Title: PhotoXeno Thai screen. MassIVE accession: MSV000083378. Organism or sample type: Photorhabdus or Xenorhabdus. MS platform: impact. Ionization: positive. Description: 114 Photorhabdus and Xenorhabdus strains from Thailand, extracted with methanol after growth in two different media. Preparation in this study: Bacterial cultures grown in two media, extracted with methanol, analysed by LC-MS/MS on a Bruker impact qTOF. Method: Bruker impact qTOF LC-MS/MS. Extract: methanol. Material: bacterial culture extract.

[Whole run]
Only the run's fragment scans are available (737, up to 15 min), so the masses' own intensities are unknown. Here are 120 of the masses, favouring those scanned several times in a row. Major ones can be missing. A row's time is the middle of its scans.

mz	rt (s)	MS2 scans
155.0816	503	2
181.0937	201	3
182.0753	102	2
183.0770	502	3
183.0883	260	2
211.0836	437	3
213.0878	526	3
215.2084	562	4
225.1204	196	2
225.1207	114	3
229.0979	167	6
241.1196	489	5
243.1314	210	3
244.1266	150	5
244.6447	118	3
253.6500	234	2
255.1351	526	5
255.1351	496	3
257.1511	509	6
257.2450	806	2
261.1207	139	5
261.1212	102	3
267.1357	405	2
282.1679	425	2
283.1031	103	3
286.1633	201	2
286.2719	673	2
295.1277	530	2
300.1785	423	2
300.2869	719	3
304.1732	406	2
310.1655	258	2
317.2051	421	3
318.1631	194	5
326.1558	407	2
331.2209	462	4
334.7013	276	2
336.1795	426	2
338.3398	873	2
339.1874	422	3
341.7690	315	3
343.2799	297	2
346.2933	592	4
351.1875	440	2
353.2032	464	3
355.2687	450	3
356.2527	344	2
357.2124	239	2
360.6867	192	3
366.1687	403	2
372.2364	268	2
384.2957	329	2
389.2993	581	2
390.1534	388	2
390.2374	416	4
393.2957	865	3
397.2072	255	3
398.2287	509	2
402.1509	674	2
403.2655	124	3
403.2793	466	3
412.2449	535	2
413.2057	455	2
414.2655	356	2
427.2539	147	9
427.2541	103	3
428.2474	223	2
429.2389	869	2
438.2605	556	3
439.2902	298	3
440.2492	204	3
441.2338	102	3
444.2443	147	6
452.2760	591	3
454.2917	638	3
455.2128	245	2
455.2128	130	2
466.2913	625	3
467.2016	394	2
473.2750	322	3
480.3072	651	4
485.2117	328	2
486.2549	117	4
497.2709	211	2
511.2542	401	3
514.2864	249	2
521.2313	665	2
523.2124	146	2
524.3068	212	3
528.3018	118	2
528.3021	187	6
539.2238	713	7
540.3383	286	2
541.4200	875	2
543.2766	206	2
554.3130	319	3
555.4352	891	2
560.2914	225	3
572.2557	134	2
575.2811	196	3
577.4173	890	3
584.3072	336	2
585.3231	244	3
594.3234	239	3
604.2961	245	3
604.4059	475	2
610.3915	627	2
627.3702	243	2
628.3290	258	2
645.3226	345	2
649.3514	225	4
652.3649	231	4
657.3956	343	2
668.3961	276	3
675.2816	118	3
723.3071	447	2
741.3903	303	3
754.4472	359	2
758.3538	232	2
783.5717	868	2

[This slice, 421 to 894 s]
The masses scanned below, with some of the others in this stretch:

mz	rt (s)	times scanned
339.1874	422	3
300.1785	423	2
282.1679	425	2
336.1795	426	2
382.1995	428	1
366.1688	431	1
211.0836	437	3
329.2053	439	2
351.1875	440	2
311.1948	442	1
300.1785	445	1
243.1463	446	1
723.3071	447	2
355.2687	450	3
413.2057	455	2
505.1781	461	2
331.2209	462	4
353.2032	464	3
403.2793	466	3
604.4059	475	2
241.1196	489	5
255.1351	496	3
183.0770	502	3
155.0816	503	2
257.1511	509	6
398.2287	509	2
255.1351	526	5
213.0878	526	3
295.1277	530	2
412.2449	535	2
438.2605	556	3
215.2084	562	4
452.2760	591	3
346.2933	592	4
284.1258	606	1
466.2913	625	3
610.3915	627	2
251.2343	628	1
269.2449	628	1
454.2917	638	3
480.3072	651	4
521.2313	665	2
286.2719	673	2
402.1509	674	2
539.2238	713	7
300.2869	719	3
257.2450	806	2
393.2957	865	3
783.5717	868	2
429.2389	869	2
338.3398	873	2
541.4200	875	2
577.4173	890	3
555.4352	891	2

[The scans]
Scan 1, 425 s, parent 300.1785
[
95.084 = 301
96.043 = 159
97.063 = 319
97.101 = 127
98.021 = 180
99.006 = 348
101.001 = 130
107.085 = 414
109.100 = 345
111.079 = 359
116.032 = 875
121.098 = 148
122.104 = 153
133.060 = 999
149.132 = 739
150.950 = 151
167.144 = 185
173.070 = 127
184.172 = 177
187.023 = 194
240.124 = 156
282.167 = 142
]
Best ion formula, uncertain: C15H26NO5+. A better scan would help confirm this. Estimated probability 0.77.
Peak assignments:
95.084: C7H11+
96.043: C5H6NO+
97.063: C6H9O+
97.101: C7H13+
98.021: C4H4NO2+
99.006: C4H3O3+
107.085: C8H11+
109.100: C8H13+
111.079: C7H11O+
116.032: C4H6NO3+
149.132: C11H17+
240.124: C12H18NO4+ (C3H8O lost)
282.167: C15H24NO4+ (H2O lost)

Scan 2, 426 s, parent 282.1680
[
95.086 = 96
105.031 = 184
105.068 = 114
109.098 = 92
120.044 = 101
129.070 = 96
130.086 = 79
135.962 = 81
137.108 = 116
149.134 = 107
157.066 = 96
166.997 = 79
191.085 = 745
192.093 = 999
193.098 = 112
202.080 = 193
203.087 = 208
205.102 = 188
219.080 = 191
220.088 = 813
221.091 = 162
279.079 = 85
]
By mass alone: 95.086 C7H11+.

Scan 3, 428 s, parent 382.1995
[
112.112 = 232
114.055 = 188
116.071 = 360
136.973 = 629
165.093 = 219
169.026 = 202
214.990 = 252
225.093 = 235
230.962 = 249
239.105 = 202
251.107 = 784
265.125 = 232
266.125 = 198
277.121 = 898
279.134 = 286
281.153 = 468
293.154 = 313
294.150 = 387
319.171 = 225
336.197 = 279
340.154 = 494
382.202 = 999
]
Losses from the precursor: C3H6 to 340.154, CH2O2 to 336.197. By mass alone: 116.071 C5H10NO2+, 114.055 C5H8NO2+, 112.112 C7H14N+.

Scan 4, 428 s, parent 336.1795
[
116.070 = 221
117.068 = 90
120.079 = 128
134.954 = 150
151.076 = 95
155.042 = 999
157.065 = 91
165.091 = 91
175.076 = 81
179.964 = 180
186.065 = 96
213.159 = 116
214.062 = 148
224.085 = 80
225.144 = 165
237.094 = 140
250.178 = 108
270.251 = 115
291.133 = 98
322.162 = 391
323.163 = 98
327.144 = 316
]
Losses from the precursor: C3H2O3 to 250.178. By mass alone: 116.070 C5H10NO2+.

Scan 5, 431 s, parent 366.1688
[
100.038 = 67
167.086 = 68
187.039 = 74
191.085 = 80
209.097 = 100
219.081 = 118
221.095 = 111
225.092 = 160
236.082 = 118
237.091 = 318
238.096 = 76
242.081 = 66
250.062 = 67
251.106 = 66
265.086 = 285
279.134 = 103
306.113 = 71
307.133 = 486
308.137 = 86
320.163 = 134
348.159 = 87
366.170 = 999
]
Best ion formula, uncertain: C22H24NO4+. Estimated probability 0.81.
Peak assignments:
100.038: C4H6NO2+
167.086: C13H11+
187.039: C11H7O3+
191.085: C15H11+
209.097: C15H13O+
219.081: C16H11O+
221.095: C16H13O+
225.092: C15H13O2+
237.091: C16H13O2+
242.081: C14H12NO3+
251.106: C17H15O2+
265.086: C17H13O3+
279.134: C19H19O2+ (C3H5NO2 lost)
306.113: C19H16NO3+ (C3H8O lost)
307.133: C20H19O3+ (C2H5NO lost)
320.163: C21H22NO2+ (CH2O2 lost)
348.159: C22H22NO3+ (H2O lost)
366.170: C22H24NO4+ (precursor)

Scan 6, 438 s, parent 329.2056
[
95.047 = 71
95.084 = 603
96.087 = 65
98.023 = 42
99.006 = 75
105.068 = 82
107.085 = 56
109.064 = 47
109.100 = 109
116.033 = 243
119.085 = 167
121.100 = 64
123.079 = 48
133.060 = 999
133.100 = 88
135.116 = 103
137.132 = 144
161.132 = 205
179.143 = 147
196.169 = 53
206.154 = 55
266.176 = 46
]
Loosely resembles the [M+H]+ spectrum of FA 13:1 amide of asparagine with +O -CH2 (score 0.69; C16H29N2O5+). Candidate ion formulas, none certain: C16H29N2O5+ 0.18. By mass alone: 116.033 C4H6NO3+.

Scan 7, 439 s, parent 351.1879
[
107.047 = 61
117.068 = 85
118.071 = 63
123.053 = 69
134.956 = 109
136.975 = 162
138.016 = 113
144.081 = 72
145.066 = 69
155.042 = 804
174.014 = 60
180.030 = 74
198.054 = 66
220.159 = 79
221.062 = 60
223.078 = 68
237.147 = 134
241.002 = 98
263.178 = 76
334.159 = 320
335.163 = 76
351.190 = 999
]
Best ion formula, uncertain: C16H28N2NaO5+. Estimated probability 0.59.
Peak assignments:
144.081: C10H10N+
145.066: C10H9O+
155.042: C4H8N2NaO3+
334.159: C16H25NNaO5+ (NH3 lost)
351.190: C16H28N2NaO5+ (precursor)

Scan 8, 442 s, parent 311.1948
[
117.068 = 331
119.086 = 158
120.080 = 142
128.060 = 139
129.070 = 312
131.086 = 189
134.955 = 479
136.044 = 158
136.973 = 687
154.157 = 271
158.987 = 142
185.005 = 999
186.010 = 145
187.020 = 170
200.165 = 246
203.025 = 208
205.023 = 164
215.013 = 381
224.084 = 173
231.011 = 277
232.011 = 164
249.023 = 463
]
By mass alone: 154.157 C10H20N+.

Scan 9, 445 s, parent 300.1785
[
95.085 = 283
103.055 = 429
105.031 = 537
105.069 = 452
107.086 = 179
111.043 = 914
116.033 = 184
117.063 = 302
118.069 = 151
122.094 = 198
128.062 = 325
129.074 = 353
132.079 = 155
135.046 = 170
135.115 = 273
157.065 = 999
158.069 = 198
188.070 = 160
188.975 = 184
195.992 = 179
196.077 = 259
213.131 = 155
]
Best ion formula, uncertain: C15H26NO5+. Estimated probability 0.59.
Peak assignments:
95.085: C7H11+
103.055: C8H7+
105.031: C7H5O+
105.069: C8H9+
107.086: C8H11+
111.043: C6H7O2+
116.033: C4H6NO3+
132.079: C9H10N+
135.115: C10H15+
157.065: C11H9O+

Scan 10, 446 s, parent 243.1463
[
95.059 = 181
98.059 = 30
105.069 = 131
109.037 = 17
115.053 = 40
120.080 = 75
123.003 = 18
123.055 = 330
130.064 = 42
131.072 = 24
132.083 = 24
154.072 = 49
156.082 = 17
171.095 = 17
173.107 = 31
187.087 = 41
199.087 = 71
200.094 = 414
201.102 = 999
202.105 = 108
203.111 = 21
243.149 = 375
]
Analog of lumizinone A (CC(C)Cc1ncc(Cc2ccc(O)cc2)[nH]c1=O); mass difference -15.9949, -O. 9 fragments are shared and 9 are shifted. That gives C15H18N2O ([M+H]+). The link is tentative.
Peak assignments:
95.059: C5H7N2+
98.059: C5H8NO+
105.069: C8H9+
115.053: C9H7+
123.055: C6H7N2O+
130.064: C9H8N+
173.107: C11H13N2+ (C4H6O lost)
187.087: C11H11N2O+ (C4H8 lost)
199.087: C12H11N2O+ (C3H8 lost)
201.102: C12H13N2O+ (C3H6 lost)
243.149: C15H19N2O+ (precursor)

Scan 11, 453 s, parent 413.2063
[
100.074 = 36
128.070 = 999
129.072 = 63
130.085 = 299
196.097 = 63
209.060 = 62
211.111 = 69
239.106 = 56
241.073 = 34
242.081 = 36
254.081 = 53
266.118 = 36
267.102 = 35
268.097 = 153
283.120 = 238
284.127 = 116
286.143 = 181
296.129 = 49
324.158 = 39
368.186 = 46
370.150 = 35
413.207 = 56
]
Candidate ion formulas, none certain: C23H29N2O5+ 0.58; C20H33N2O5S+ 0.34. If right, neutral C23H28N2O5, [M+H]+. Assuming C23H29N2O5+: assigned product ions: 368.186 C22H26NO4+, 296.129 C18H18NO3+, 286.143 C17H20NO3+, 284.127 C17H18NO3+, 283.120 C20H15N2+, 268.097 C16H14NO3+, 254.081 C15H12NO3+, 239.106 C16H15O2+, 211.111 C15H15O+, 209.060 C14H9O2+, 196.097 C10H14NO3+, 130.085 C6H12NO2+, 128.070 C6H10NO2+.

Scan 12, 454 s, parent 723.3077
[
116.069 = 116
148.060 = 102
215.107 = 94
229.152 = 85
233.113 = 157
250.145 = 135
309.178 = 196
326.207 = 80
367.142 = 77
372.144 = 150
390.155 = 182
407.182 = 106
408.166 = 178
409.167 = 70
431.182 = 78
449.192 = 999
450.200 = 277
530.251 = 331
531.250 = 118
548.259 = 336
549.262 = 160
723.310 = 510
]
Best ion formula, uncertain: C33H47N4O14+. Estimated probability 0.63.
Peak assignments:
116.069: C5H10NO2+
148.060: C5H10NO4+
215.107: C14H15O2+
229.152: C11H21N2O3+
723.310: C33H47N4O14+ (precursor)

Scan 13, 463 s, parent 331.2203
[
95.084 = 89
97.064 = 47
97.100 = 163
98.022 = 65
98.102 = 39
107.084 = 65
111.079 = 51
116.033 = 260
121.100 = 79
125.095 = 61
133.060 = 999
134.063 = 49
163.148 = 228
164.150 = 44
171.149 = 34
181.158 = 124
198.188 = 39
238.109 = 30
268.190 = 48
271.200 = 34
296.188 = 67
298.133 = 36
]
Ion C16H31N2O5+, likely [M+H]+ of C16H30N2O5; structure open. Estimated probability 0.97. Class: Carboxylic acids and derivatives.
Peak assignments:
95.084: C7H11+
97.064: C6H9O+
97.100: C7H13+
98.022: C4H4NO2+
107.084: C8H11+
111.079: C7H11O+
116.033: C4H6NO3+
121.100: C9H13+
125.095: C8H13O+
133.060: C4H9N2O3+
163.148: C12H19+
181.158: C12H21O+
268.190: C15H26NO3+ (CH5NO2 lost)

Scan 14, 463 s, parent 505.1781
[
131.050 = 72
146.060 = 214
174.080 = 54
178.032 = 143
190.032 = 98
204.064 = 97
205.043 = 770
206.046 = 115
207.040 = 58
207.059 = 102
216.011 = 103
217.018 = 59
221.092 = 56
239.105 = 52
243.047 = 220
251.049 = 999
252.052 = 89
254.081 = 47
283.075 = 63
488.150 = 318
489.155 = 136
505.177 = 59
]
Ion C28H29N2O5S+, likely [M+H]+ of C28H28N2O5S; structure open. Estimated probability 0.83.
Peak assignments:
146.060: C9H8NO+
178.032: C9H8NOS+
190.032: C10H8NOS+
204.064: C11H10NO3+
205.043: C10H9N2OS+
207.059: C10H11N2OS+
216.011: C11H6NO2S+
243.047: C14H11O2S+
488.150: C28H26NO5S+ (NH3 lost)
505.177: C28H29N2O5S+ (precursor)

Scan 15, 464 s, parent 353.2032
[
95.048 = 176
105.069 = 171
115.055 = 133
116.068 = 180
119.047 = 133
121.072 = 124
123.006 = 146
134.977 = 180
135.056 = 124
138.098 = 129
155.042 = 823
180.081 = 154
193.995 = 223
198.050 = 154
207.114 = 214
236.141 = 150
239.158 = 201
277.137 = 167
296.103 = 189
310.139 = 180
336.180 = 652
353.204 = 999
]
Appears at about the same time as scan 13, and the two masses fit one molecule, C16H30N2O5, as [M+H]+ there and [M+Na]+ here. That would make the ion C16H30N2NaO5+.
Peak assignments:
105.069: C8H9+
115.055: C9H7+
116.068: C5H10NO2+
121.072: C5H10N2Na+
135.056: C7H7N2O+
155.042: C4H8N2NaO3+
180.081: C13H10N+
277.137: C14H22NaO4+ (C2H8N2O lost)
336.180: C16H27NNaO5+ (NH3 lost)
353.204: C16H30N2NaO5+ (precursor)

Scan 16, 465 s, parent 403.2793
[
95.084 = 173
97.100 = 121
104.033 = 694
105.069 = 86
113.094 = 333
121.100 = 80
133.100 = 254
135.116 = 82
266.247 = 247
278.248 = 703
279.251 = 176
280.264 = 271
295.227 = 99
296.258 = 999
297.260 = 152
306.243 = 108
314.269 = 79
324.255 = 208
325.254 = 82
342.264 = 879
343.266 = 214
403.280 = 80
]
Candidate ion formulas, none certain: C20H39N2O6+ 0.12. By mass alone: 104.033 C3H6NO3+, 97.100 C7H13+.

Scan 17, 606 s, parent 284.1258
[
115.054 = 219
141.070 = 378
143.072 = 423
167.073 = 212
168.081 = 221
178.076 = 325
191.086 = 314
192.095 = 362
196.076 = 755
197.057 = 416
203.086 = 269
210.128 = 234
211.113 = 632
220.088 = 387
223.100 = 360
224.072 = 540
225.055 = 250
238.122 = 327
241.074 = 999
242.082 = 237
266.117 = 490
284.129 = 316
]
Formula only (level 4): C17H17NO3, [M+H]+.
Peak assignments:
115.054: C9H7+
141.070: C11H9+
168.081: C12H10N+
191.086: C15H11+ (C2H7NO3 lost)
196.076: C13H10NO+ (C4H8O2 lost)
197.057: C13H9O2+ (C4H9NO lost)
203.086: C16H11+
210.128: C15H16N+ (C2H2O3 lost)
211.113: C15H15O+ (C2H3NO2 lost)
224.072: C14H10NO2+ (C3H8O lost)
225.055: C14H9O3+ (C3H9N lost)
238.122: C16H16NO+ (CH2O2 lost)
242.082: C14H12NO3+ (C3H6 lost)
266.117: C17H16NO2+ (H2O lost)
284.129: C17H18NO3+ (precursor)

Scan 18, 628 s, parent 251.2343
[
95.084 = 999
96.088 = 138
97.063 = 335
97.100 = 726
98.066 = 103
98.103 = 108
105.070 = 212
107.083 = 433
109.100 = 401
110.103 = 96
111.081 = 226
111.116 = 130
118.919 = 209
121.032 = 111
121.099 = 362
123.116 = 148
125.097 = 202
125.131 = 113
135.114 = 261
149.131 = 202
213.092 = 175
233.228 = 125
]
Ion formula C17H31O+; adduct and structure open. Estimated probability 0.92.
Peak assignments:
95.084: C7H11+
97.063: C6H9O+
97.100: C7H13+
105.070: C8H9+
107.083: C8H11+
109.100: C8H13+
111.081: C7H11O+
111.116: C8H15+
121.099: C9H13+
123.116: C9H15+
125.097: C8H13O+
125.131: C9H17+
149.131: C11H17+
233.228: C17H29+ (H2O lost)

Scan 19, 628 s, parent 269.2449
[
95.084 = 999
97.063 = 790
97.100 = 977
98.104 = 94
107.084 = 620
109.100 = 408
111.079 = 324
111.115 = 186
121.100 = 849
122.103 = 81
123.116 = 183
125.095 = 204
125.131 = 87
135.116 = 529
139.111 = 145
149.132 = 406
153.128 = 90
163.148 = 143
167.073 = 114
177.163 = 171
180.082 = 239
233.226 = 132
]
Ion formula C17H33O2+; adduct and structure open. Estimated probability 1.00.
Peak assignments:
95.084: C7H11+
97.063: C6H9O+
97.100: C7H13+
107.084: C8H11+
109.100: C8H13+
111.079: C7H11O+
111.115: C8H15+
121.100: C9H13+
123.116: C9H15+
125.095: C8H13O+
125.131: C9H17+
135.116: C10H15+
139.111: C9H15O+
153.128: C10H17O+
233.226: C17H29+ (2 H2O lost)

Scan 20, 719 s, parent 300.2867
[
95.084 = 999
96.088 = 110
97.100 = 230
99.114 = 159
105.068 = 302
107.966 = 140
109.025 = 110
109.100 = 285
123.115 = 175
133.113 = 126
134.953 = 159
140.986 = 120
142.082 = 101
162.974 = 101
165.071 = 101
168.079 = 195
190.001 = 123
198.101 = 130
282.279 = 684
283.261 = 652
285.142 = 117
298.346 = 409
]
Ion formula C18H38NO2+; adduct and structure open. Estimated probability 0.99.
Peak assignments:
95.084: C7H11+
97.100: C7H13+
105.068: C8H9+
109.100: C8H13+
123.115: C9H15+
282.279: C18H36NO+ (H2O lost)
283.261: C18H35O2+ (NH3 lost)
Candidates for C18H37NO2 [M+H]+, with the chance of each:
Palmitoylethanolamide, CCCCCCCCCCCCCCCC(=O)NCCO: 0.26
not listed: 0.74

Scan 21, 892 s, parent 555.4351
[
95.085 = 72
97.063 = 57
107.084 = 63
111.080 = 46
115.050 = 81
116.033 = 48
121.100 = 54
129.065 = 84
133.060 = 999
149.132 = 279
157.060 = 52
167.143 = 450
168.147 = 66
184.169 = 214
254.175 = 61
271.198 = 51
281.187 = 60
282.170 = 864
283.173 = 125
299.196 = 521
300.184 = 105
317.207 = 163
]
Ion C31H59N2O6+, likely [M+H]+ of C31H58N2O6; structure open. Estimated probability 0.97.
Peak assignments:
95.085: C7H11+
97.063: C6H9O+
107.084: C8H11+
111.080: C7H11O+
115.050: C4H7N2O2+
116.033: C4H6NO3+
121.100: C9H13+
129.065: C5H9N2O2+
133.060: C4H9N2O3+
149.132: C11H17+
157.060: C6H9N2O3+
167.143: C11H19O+
184.169: C11H22NO+
254.175: C14H24NO3+
271.198: C14H27N2O3+
282.170: C15H24NO4+
317.207: C15H29N2O5+
Candidates for C31H58N2O6 [M+H]+, with the chance of each:
CCCCCCCCCCCCCCCC(=O)OC(CCCCCCCC)CC(=O)NC(CC(N)=O)C(=O)O (in silico): 0.15
not listed: 0.85

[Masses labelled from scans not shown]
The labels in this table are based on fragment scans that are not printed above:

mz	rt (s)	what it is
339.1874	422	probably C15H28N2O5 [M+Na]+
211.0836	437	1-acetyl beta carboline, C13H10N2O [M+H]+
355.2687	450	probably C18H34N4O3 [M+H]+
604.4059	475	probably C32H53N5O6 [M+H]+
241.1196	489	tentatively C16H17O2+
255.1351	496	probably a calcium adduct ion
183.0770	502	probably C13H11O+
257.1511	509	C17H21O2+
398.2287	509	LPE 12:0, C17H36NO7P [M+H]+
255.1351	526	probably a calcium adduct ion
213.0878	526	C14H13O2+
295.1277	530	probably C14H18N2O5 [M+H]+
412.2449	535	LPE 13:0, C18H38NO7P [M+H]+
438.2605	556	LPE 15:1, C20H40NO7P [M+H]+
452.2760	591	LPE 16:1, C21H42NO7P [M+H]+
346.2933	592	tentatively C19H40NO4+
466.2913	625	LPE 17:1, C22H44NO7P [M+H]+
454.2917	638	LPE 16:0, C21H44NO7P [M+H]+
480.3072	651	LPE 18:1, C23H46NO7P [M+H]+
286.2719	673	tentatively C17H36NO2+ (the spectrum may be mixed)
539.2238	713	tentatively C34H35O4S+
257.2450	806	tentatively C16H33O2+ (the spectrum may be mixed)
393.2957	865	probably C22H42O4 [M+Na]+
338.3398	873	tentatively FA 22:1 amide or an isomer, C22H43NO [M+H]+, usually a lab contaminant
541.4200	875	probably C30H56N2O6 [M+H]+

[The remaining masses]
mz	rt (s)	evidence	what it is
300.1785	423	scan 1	tentatively C15H26NO5+
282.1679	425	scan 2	unknown
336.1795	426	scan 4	unknown
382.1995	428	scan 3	unknown
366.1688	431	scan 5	tentatively C22H24NO4+
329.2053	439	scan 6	unknown
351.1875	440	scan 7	tentatively C16H28N2NaO5+
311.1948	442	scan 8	unknown
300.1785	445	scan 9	tentatively C15H26NO5+
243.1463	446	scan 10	probably C15H18N2O [M+H]+
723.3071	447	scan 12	tentatively C33H47N4O14+
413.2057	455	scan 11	unknown
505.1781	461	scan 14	probably C28H28N2O5S [M+H]+
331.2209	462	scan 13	probably C16H30N2O5 [M+H]+
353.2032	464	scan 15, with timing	probably [M+Na]+ of the molecule that gives 331.2209 (C16H30N2O5)
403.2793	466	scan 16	unknown
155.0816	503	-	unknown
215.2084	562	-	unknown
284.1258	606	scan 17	probably C17H17NO3 [M+H]+
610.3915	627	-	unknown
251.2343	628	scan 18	C17H31O+
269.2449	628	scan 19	C17H33O2+
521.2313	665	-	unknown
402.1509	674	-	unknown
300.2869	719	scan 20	C18H38NO2+
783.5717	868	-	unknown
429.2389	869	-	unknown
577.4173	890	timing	probably [M+Na]+ of the molecule that gives 555.4352 (C31H58N2O6)
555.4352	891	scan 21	probably C31H58N2O6 [M+H]+

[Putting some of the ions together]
- At 462 s, 2 masses probably come from one molecule, C16H30N2O5: 331.2209 [M+H]+ and 353.2032 [M+Na]+.
- At 891 s, 2 masses probably come from one molecule, C31H58N2O6: 555.4352 [M+H]+ and 577.4173 [M+Na]+.